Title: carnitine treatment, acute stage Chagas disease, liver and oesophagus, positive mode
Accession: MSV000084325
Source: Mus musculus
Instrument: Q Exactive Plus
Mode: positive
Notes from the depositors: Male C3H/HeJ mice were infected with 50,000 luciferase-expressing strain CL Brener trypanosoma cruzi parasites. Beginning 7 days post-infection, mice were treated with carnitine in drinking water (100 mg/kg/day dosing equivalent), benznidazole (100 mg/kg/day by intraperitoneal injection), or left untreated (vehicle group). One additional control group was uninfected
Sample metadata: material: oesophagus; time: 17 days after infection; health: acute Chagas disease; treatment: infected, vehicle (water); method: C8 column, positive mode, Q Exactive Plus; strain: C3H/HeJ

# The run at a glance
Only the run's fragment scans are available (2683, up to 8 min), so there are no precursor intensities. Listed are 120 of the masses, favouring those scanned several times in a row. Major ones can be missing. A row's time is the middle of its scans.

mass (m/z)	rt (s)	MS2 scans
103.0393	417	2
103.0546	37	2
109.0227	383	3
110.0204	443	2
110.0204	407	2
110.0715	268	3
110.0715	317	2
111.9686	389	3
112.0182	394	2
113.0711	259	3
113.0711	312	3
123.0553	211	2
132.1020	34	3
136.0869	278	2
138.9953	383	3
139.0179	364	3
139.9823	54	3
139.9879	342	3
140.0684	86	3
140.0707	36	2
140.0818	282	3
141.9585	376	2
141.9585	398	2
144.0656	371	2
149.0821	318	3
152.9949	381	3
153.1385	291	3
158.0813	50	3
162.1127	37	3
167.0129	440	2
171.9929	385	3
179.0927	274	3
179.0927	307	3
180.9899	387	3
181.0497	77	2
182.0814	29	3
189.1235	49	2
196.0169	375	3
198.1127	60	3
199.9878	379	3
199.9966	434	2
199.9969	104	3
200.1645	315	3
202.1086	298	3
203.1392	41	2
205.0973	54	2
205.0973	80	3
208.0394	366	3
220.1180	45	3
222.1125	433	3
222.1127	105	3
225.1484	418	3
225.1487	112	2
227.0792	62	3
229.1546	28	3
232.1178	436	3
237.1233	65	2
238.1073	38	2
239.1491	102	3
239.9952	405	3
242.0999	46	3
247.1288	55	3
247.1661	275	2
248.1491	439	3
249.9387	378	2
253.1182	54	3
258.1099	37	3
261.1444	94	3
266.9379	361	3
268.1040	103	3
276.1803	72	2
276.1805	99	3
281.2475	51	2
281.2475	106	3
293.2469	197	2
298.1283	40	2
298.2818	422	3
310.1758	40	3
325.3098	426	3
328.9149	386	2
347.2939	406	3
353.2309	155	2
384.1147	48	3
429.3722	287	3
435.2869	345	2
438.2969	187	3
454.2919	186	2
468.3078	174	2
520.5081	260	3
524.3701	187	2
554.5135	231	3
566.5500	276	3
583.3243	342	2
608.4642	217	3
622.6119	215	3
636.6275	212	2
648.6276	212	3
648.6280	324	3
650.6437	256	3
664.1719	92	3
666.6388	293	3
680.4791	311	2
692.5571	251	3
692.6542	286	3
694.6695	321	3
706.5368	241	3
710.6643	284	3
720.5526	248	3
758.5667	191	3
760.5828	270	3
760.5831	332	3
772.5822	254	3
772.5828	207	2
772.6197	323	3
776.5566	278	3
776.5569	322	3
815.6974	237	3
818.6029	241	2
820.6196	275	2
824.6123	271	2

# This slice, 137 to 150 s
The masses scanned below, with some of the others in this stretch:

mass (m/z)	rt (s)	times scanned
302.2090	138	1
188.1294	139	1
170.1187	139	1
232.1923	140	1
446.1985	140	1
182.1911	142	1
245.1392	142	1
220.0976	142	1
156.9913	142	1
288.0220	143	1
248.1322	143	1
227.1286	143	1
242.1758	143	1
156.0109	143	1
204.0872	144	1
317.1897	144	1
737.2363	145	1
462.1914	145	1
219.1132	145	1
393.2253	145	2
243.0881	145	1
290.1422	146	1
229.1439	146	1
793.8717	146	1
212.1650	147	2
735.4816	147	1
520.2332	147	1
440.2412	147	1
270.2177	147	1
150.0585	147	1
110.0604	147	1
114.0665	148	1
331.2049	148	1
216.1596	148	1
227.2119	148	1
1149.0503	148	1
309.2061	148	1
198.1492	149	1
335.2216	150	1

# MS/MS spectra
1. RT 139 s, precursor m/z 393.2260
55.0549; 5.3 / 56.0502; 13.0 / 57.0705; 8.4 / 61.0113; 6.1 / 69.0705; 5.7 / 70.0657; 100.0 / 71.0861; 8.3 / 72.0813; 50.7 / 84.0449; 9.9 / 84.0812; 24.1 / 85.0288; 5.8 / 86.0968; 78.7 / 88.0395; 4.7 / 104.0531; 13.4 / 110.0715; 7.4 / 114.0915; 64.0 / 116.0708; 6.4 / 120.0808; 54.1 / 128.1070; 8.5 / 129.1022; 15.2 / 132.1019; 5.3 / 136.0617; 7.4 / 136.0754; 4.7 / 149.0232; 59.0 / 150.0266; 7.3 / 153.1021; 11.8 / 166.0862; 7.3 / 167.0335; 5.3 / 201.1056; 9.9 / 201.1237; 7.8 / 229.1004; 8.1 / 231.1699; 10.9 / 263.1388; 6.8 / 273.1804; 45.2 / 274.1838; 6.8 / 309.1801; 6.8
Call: Small ions: 120.0808 C8H10N+, 116.0708 C5H10NO2+, 110.0715 C5H8N3+, 86.0968 C5H12N+, 85.0288 C4H5O2+, 84.0812 C5H10N+, 84.0449 C4H6NO+, 72.0813 C4H10N+, 71.0861 C5H11+, 70.0657 C4H8N+, 69.0705 C5H9+, 57.0705 C4H9+, 56.0502 C3H6N+, 55.0549 C4H7+. Commonly read as 120.0808 (phenylalanine immonium), 86.0968 (leucine or isoleucine immonium), 84.0812 (lysine or pipecolate immonium), though other structures fit.

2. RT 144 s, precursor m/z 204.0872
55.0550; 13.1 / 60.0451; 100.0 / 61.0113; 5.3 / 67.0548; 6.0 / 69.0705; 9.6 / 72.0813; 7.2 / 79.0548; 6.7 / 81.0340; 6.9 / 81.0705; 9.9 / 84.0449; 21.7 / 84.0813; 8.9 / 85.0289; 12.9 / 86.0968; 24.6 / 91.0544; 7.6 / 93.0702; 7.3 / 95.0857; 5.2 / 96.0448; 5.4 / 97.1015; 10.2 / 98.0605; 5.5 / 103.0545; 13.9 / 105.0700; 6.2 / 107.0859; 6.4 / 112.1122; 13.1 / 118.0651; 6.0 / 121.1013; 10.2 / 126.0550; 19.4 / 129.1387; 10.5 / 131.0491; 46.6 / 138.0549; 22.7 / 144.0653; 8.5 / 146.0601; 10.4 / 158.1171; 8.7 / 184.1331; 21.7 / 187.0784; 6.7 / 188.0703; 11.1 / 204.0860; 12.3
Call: Composition C8H14NO5+; not identified further. This scan alone may not settle the call.
Possible structures for C8H15NO6 [M+H-H2O]+ (probability):
  N-Acetyl-glucopyranosylamine, CC(=O)NC1OC(CO)C(O)C(O)C1O (0.08)
  N-acetylglucosamine, CC(=O)NC1C(O)OC(CO)C(O)C1O (0.03)
  other (0.89)
Peaks:
  204.0860 precursor
  144.0653 C6H10NO3+ (C2H4O2 lost)
  138.0549 C7H8NO2+
  126.0550 C6H8NO2+ (C2H6O3 lost)
  98.0605 C5H8NO+ (C3H6O4 lost)
  97.1015 C7H13+ (CHNO5 lost)
  96.0448 C5H6NO+ (C3H8O4 lost)
  95.0857 C7H11+ (CH3NO5 lost)
  93.0702 C7H9+ (CH5NO5 lost)
  91.0544 C7H7+
  86.0968 C5H12N+ (C3H2O5 lost)
  85.0289 C4H5O2+ (C4H9NO3 lost)
  84.0813 C5H10N+ (C3H4O5 lost)
  84.0449 C4H6NO+ (C4H8O4 lost)
  81.0705 C6H9+ (C2H5NO5 lost)
  81.0340 C5H5O+ (C3H9NO4 lost)
  79.0548 C6H7+ (C2H7NO5 lost)
  72.0813 C4H10N+ (C4H4O5 lost)
  69.0705 C5H9+ (C3H5NO5 lost)
  67.0548 C5H7+ (C3H7NO5 lost)
  60.0451 C2H6NO+ (C6H8O4 lost)
  55.0550 C4H7+ (C4H7NO5 lost)

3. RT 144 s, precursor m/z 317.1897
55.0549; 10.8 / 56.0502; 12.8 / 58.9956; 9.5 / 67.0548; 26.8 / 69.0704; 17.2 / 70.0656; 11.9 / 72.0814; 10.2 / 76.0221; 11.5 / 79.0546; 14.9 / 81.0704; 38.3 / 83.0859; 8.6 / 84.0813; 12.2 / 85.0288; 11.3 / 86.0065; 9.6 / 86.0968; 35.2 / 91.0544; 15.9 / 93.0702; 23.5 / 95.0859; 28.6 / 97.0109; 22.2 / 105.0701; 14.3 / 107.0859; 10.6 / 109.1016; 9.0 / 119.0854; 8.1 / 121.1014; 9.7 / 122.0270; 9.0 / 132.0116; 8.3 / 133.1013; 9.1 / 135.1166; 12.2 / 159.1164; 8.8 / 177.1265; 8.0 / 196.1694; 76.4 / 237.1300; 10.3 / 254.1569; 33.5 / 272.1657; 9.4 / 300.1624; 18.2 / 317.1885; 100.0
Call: Best ion formula, uncertain: C15H29N2O3S+.
Peaks:
  317.1885 precursor
  300.1624 C15H26NO3S+ (NH3 lost)
  254.1569 C14H24NOS+ (CH5NO2 lost)
  237.1300 C14H21OS+
  196.1694 C12H22NO+ (C3H7NO2S lost)
  159.1164 C12H15+
  135.1166 C10H15+ (C5H14N2O3S lost)
  133.1013 C10H13+
  132.0116 C4H6NO2S+ (C11H23NO lost)
  122.0270 C3H8NO2S+ (C12H21NO lost)
  121.1014 C9H13+ (C6H16N2O3S lost)
  119.0854 C9H11+
  109.1016 C8H13+
  107.0859 C8H11+
  105.0701 C8H9+
  97.0109 C5H5S+
  95.0859 C7H11+
  93.0702 C7H9+
  91.0544 C7H7+
  86.0968 C5H12N+
  86.0065 C3H4NS+
  85.0288 C4H5O2+
  84.0813 C5H10N+
  83.0859 C6H11+
  81.0704 C6H9+
  79.0546 C6H7+
  76.0221 C2H6NS+
  72.0814 C4H10N+
  70.0656 C4H8N+
  69.0704 C5H9+
  67.0548 C5H7+
  58.9956 C2H3S+
  56.0502 C3H6N+
  55.0549 C4H7+

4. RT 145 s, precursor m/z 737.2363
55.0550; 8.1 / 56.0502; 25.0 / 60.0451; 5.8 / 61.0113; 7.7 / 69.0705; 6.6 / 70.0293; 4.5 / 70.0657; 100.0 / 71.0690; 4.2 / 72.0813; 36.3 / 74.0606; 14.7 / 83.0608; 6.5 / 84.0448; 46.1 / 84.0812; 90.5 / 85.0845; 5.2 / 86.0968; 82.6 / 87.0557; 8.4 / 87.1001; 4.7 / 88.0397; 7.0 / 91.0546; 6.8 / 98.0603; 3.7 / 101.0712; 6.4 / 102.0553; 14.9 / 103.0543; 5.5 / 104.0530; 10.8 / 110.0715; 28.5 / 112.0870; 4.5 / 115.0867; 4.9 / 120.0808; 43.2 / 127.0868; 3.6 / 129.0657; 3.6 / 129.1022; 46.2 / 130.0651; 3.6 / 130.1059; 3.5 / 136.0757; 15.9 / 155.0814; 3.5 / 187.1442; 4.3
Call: Small ions: 120.0808 C8H10N+, 110.0715 C5H8N3+, 103.0543 C8H7+, 102.0553 C4H8NO2+, 101.0712 C4H9N2O+, 91.0546 C7H7+, 88.0397 C3H6NO2+, 87.0557 C3H7N2O+, 86.0968 C5H12N+, 84.0812 C5H10N+, 84.0448 C4H6NO+, 83.0608 C4H7N2+, 74.0606 C3H8NO+, 72.0813 C4H10N+, 70.0657 C4H8N+, 69.0705 C5H9+, 60.0451 C2H6NO+, 56.0502 C3H6N+, 55.0550 C4H7+. Commonly read as 120.0808 (phenylalanine immonium), 110.0715 (histidine immonium), 86.0968 (leucine or isoleucine immonium), though other structures fit. Formula candidates: C37H41N2O12S+, score 0.10.

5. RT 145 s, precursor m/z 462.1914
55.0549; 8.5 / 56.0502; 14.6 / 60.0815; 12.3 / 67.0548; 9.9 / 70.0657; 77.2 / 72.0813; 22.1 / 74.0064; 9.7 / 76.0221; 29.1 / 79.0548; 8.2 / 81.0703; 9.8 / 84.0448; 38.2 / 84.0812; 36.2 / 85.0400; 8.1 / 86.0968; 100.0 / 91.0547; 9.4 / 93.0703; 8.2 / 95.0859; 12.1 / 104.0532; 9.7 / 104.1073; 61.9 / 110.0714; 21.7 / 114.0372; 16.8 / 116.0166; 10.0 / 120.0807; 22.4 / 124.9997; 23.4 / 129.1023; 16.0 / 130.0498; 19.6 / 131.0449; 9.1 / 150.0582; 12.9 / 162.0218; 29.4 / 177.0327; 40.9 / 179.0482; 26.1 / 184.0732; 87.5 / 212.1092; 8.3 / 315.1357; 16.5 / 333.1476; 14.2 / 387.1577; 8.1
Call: Small ions: 130.0498 C5H8NO3+, 120.0807 C8H10N+, 110.0714 C5H8N3+, 104.1073 C5H14NO+, 95.0859 C7H11+, 93.0703 C7H9+, 91.0547 C7H7+, 86.0968 C5H12N+, 85.0400 C3H5N2O+, 84.0812 C5H10N+, 84.0448 C4H6NO+, 81.0703 C6H9+, 79.0548 C6H7+, 72.0813 C4H10N+, 70.0657 C4H8N+, 67.0548 C5H7+, 60.0815 C3H10N+, 56.0502 C3H6N+, 55.0549 C4H7+. Commonly read as 120.0807 (phenylalanine immonium), 110.0714 (histidine immonium), 104.1073 (choline), though other structures fit. Formula candidates: C19H32N3O8S+, score 0.14.

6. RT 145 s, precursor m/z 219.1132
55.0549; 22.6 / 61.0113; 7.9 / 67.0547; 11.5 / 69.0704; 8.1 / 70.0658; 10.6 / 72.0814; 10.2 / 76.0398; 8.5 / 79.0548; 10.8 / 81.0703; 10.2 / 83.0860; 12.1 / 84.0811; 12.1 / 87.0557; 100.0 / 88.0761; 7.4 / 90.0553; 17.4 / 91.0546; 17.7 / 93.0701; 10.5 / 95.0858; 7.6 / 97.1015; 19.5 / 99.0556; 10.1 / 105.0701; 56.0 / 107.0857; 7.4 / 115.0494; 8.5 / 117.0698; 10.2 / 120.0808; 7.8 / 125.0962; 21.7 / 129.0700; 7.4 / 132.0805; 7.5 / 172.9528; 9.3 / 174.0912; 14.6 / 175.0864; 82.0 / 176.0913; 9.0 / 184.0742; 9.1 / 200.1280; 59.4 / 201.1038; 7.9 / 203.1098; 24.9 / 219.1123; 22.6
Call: Likely formula C12H14N2O2 ([M+H]+, ion C12H15N2O2+).
Peaks:
  219.1123 precursor
  175.0864 C10H11N2O+ (C2H4O lost)
  174.0912 C11H12NO+ (CH3NO lost)
  132.0805 C9H10N+ (C3H5NO2 lost)
  129.0700 C10H9+ (C2H6N2O2 lost)
  125.0962 C8H13O+ (C4H2N2O lost)
  120.0808 C8H10N+ (C4H5NO2 lost)
  117.0698 C9H9+ (C3H6N2O2 lost)
  107.0857 C8H11+ (C4H4N2O2 lost)
  105.0701 C8H9+ (C4H6N2O2 lost)
  99.0556 C4H7N2O+ (C8H8O lost)
  95.0858 C7H11+ (C5H4N2O2 lost)
  93.0701 C7H9+ (C5H6N2O2 lost)
  91.0546 C7H7+ (C5H8N2O2 lost)
  90.0553 C3H8NO2+ (C9H7N lost)
  88.0761 C4H10NO+ (C8H5NO lost)
  87.0557 C3H7N2O+ (C9H8O lost)
  84.0811 C5H10N+ (C7H5NO2 lost)
  83.0860 C6H11+ (C6H4N2O2 lost)
  81.0703 C6H9+ (C6H6N2O2 lost)
  79.0548 C6H7+ (C6H8N2O2 lost)
  76.0398 C2H6NO2+ (C10H9N lost)
  72.0814 C4H10N+ (C8H5NO2 lost)
  70.0658 C4H8N+ (C8H7NO2 lost)
  69.0704 C5H9+ (C7H6N2O2 lost)
  67.0547 C5H7+ (C7H8N2O2 lost)
  55.0549 C4H7+ (C8H8N2O2 lost)

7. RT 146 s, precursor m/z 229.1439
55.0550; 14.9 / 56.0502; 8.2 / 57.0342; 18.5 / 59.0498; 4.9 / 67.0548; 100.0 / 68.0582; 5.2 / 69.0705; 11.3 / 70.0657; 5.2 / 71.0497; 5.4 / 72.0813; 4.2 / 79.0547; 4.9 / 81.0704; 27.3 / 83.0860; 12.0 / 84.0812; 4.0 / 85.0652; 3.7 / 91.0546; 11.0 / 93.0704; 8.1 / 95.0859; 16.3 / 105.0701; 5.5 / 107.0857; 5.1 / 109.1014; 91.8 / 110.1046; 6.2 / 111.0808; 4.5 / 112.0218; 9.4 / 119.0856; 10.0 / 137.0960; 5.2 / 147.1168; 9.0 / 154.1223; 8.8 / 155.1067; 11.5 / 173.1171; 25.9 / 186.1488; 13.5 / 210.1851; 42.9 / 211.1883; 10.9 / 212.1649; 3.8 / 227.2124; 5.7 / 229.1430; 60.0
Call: Likely formula C12H20O4 ([M+H]+, ion C12H21O4+). This scan alone may not settle the call.
Peaks:
  229.1430 precursor
  173.1171 C9H17O3+ (C3H4O lost)
  155.1067 C9H15O2+ (C3H6O2 lost)
  147.1168 C11H15+
  137.0960 C9H13O+ (C3H8O3 lost)
  119.0856 C9H11+
  111.0808 C7H11O+ (C5H10O3 lost)
  109.1014 C8H13+ (C4H8O4 lost)
  107.0857 C8H11+ (C4H10O4 lost)
  105.0701 C8H9+
  95.0859 C7H11+ (C5H10O4 lost)
  93.0704 C7H9+ (C5H12O4 lost)
  91.0546 C7H7+
  83.0860 C6H11+ (C6H10O4 lost)
  81.0704 C6H9+ (C6H12O4 lost)
  79.0547 C6H7+ (C6H14O4 lost)
  71.0497 C4H7O+ (C8H14O3 lost)
  69.0705 C5H9+ (C7H12O4 lost)
  67.0548 C5H7+ (C7H14O4 lost)
  59.0498 C3H7O+ (C9H14O3 lost)
  57.0342 C3H5O+ (C9H16O3 lost)
  55.0550 C4H7+ (C8H14O4 lost)

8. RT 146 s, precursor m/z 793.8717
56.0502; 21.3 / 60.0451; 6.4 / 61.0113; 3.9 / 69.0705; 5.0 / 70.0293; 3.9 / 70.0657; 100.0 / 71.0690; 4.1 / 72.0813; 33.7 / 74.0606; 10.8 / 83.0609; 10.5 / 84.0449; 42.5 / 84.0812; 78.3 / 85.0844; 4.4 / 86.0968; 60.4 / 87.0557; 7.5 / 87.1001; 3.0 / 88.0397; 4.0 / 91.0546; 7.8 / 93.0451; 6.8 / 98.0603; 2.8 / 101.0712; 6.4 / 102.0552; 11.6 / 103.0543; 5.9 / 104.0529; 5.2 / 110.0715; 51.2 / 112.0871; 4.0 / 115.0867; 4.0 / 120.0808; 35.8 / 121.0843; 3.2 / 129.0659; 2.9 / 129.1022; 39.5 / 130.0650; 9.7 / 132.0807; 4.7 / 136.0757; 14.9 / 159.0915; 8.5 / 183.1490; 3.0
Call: Small ions: 159.0915 C10H11N2+, 130.0650 C9H8N+, 120.0808 C8H10N+, 110.0715 C5H8N3+, 103.0543 C8H7+, 102.0552 C4H8NO2+, 101.0712 C4H9N2O+, 93.0451 C5H5N2+, 91.0546 C7H7+, 87.0557 C3H7N2O+, 86.0968 C5H12N+, 84.0812 C5H10N+, 84.0449 C4H6NO+, 83.0609 C4H7N2+, 74.0606 C3H8NO+, 72.0813 C4H10N+, 70.0657 C4H8N+, 69.0705 C5H9+, 60.0451 C2H6NO+, 56.0502 C3H6N+. Commonly read as 120.0808 (phenylalanine immonium), 110.0715 (histidine immonium), 86.0968 (leucine or isoleucine immonium), though other structures fit.

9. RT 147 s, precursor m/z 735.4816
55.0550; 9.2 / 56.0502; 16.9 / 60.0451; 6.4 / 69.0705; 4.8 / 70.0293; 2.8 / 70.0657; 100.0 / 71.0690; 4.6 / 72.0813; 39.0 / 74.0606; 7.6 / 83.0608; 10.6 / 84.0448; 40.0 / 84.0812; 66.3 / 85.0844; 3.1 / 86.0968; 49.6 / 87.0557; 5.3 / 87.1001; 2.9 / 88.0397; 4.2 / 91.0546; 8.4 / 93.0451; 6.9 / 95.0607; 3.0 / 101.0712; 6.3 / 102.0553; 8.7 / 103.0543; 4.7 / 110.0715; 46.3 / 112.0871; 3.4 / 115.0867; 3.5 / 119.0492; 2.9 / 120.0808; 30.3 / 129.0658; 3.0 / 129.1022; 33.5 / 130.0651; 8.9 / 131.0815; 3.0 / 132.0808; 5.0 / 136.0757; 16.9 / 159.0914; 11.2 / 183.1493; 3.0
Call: Small ions: 159.0914 C10H11N2+, 130.0651 C9H8N+, 120.0808 C8H10N+, 110.0715 C5H8N3+, 102.0553 C4H8NO2+, 101.0712 C4H9N2O+, 93.0451 C5H5N2+, 91.0546 C7H7+, 87.0557 C3H7N2O+, 86.0968 C5H12N+, 84.0812 C5H10N+, 84.0448 C4H6NO+, 83.0608 C4H7N2+, 74.0606 C3H8NO+, 72.0813 C4H10N+, 70.0657 C4H8N+, 60.0451 C2H6NO+, 56.0502 C3H6N+, 55.0550 C4H7+. Commonly read as 120.0808 (phenylalanine immonium), 110.0715 (histidine immonium), 86.0968 (leucine or isoleucine immonium), though other structures fit.

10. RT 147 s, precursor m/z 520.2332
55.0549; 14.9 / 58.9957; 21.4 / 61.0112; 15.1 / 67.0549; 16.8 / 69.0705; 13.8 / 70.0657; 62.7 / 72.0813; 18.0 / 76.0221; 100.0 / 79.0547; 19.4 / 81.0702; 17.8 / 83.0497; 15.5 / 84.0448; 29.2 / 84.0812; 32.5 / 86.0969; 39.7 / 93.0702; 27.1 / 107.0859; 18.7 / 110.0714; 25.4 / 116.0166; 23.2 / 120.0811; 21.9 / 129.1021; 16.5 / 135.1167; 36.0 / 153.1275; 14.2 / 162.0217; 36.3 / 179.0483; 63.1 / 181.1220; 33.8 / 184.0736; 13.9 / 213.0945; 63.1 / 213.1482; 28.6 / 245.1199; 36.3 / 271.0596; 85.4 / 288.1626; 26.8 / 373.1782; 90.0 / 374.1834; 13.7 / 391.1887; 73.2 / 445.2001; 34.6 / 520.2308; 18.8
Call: Likely formula C22H37N3O9S ([M+H]+, ion C22H38N3O9S+). Class: Carboxylic acids and derivatives.
Peaks:
  520.2308 precursor
  445.2001 C20H33N2O7S+ (C2H5NO2 lost)
  288.1626 C14H26NO3S+
  213.1482 C12H21O3+
  213.0945 C11H17O2S+
  181.1220 C11H17O2+
  179.0483 C5H11N2O3S+
  162.0217 C5H8NO3S+
  153.1275 C10H17O+
  135.1167 C10H15+
  129.1021 C6H13N2O+
  120.0811 C8H10N+
  116.0166 C4H6NOS+
  110.0714 C5H8N3+
  107.0859 C8H11+
  93.0702 C7H9+
  86.0969 C5H12N+
  84.0812 C5H10N+
  84.0448 C4H6NO+
  83.0497 C5H7O+
  81.0702 C6H9+
  79.0547 C6H7+
  76.0221 C2H6NS+
  72.0813 C4H10N+
  70.0657 C4H8N+
  69.0705 C5H9+
  67.0549 C5H7+
  61.0112 C2H5S+
  58.9957 C2H3S+
  55.0549 C4H7+

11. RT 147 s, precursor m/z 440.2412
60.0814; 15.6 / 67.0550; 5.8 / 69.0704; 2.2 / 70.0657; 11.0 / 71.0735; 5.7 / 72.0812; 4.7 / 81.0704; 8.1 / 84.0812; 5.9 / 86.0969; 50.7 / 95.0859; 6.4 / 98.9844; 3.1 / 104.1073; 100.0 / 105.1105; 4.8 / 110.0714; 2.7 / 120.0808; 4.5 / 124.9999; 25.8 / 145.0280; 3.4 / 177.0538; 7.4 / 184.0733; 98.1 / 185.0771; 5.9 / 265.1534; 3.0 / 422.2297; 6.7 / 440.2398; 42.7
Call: A weak lead: PC 11:0, C19H38NO8P, [M+H]+.
Peaks:
  440.2398 precursor
  422.2297 C19H37NO7P+ (H2O lost)
  184.0733 C5H15NO4P+
  124.9999 C2H6O4P+
  120.0808 C8H10N+
  104.1073 C5H14NO+
  95.0859 C7H11+
  86.0969 C5H12N+
  84.0812 C5H10N+
  81.0704 C6H9+
  72.0812 C4H10N+
  70.0657 C4H8N+
  67.0550 C5H7+
  60.0814 C3H10N+

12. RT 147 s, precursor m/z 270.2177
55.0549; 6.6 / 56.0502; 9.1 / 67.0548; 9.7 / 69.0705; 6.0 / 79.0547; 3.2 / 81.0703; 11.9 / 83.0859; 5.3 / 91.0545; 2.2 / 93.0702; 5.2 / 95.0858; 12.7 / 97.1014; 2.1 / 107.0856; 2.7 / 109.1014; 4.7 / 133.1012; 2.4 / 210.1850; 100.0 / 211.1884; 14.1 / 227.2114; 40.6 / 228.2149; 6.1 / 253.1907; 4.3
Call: Likely formula C14H27N3O2 ([M+H]+, ion C14H28N3O2+).
Peaks:
  253.1907 C14H25N2O2+ (NH3 lost)
  227.2114 C13H27N2O+ (HNCO lost)
  210.1850 C13H24NO+ (CH4N2O lost)
  109.1014 C8H13+ (C6H15N3O2 lost)
  95.0858 C7H11+ (C7H17N3O2 lost)
  93.0702 C7H9+ (C7H19N3O2 lost)
  83.0859 C6H11+ (C8H17N3O2 lost)
  81.0703 C6H9+ (C8H19N3O2 lost)
  69.0705 C5H9+
  67.0548 C5H7+
  56.0502 C3H6N+
  55.0549 C4H7+

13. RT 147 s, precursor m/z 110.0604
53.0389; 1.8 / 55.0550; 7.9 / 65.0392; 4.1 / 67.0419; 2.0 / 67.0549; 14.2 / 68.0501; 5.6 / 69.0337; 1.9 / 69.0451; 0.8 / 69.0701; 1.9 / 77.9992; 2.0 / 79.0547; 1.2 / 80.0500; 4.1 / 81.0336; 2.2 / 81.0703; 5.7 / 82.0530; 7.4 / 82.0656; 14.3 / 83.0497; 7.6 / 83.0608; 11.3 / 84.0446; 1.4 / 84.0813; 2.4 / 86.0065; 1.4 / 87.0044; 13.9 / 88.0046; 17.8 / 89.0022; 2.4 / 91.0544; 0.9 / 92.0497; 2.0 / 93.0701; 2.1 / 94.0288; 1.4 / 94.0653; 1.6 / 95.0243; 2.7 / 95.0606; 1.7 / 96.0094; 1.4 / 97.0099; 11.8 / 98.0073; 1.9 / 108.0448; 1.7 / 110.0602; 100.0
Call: Composition C6H8NO+; not identified further. This scan alone may not settle the call.

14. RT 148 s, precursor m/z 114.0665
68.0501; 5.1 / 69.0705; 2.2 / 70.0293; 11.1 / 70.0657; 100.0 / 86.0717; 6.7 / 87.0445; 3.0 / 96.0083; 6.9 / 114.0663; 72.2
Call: Likely formula C4H7N3O ([M+H]+, ion C4H8N3O+).

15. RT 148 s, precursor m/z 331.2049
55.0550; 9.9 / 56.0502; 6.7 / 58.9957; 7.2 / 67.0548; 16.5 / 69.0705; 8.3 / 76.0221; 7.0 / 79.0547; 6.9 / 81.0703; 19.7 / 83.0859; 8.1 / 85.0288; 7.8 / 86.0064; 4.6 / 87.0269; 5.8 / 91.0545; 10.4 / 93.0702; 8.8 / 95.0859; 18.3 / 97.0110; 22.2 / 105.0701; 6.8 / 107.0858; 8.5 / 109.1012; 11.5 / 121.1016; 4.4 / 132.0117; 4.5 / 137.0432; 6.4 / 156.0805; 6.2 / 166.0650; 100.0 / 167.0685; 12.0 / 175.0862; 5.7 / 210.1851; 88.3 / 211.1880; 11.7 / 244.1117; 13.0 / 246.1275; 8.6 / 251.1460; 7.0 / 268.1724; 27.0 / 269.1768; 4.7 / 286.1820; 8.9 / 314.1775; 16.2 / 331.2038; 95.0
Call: Likely formula C16H30N2O3S ([M+H]+, ion C16H31N2O3S+). This scan alone may not settle the call.
Peaks:
  331.2038 precursor
  314.1775 C16H28NO3S+ (NH3 lost)
  268.1724 C15H26NOS+ (CH5NO2 lost)
  251.1460 C15H23OS+
  210.1851 C13H24NO+ (C3H7NO2S lost)
  175.0862 C10H11N2O+
  156.0805 C11H10N+
  137.0432 C8H9S+
  132.0117 C4H6NO2S+ (C12H25NO lost)
  121.1016 C9H13+
  109.1012 C8H13+
  107.0858 C8H11+
  105.0701 C8H9+
  97.0110 C5H5S+
  95.0859 C7H11+
  93.0702 C7H9+
  91.0545 C7H7+
  87.0269 C4H7S+
  86.0064 C3H4NS+
  85.0288 C4H5O2+
  83.0859 C6H11+
  81.0703 C6H9+
  79.0547 C6H7+
  76.0221 C2H6NS+
  69.0705 C5H9+
  67.0548 C5H7+
  58.9957 C2H3S+
  56.0502 C3H6N+
  55.0550 C4H7+

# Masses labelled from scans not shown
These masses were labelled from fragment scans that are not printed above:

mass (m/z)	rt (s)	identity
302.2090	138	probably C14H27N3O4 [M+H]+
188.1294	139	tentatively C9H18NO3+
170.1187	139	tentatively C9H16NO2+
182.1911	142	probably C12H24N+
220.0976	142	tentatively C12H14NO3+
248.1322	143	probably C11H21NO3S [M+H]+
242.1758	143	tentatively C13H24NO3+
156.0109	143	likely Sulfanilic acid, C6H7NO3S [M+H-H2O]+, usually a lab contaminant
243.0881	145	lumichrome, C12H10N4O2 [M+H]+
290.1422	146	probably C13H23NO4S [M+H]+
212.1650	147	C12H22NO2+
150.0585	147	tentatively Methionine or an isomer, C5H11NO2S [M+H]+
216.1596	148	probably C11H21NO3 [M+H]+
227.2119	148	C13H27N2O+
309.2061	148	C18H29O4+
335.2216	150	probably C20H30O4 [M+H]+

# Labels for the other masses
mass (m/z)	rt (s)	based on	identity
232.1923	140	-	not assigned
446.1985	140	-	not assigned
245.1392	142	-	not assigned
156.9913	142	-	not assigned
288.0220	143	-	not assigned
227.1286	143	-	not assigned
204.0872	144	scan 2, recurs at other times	probably C8H14NO5+ (perhaps background, or a peak's tail)
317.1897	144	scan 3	tentatively C15H29N2O3S+
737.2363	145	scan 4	not assigned
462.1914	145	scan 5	not assigned
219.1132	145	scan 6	probably C12H14N2O2 [M+H]+
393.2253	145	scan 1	not assigned
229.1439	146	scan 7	probably C12H20O4 [M+H]+
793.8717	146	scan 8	not assigned
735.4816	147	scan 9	not assigned
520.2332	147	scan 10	probably C22H37N3O9S [M+H]+
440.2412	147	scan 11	tentatively PC 11:0, C19H38NO8P [M+H]+
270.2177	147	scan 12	probably C14H27N3O2 [M+H]+
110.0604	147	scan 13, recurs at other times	probably C6H8NO+ (perhaps background, or a peak's tail)
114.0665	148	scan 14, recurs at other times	probably C4H7N3O [M+H]+ (perhaps background, or a peak's tail)
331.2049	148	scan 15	probably C16H30N2O3S [M+H]+
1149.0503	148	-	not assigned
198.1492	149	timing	probably [M+H-H2O]+ of the molecule that gives 216.1596 (C11H21NO3)

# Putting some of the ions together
- At 148 s, 2 masses probably come from one molecule, C11H21NO3: 216.1596 [M+H]+ and 198.1492 [M+H-H2O]+.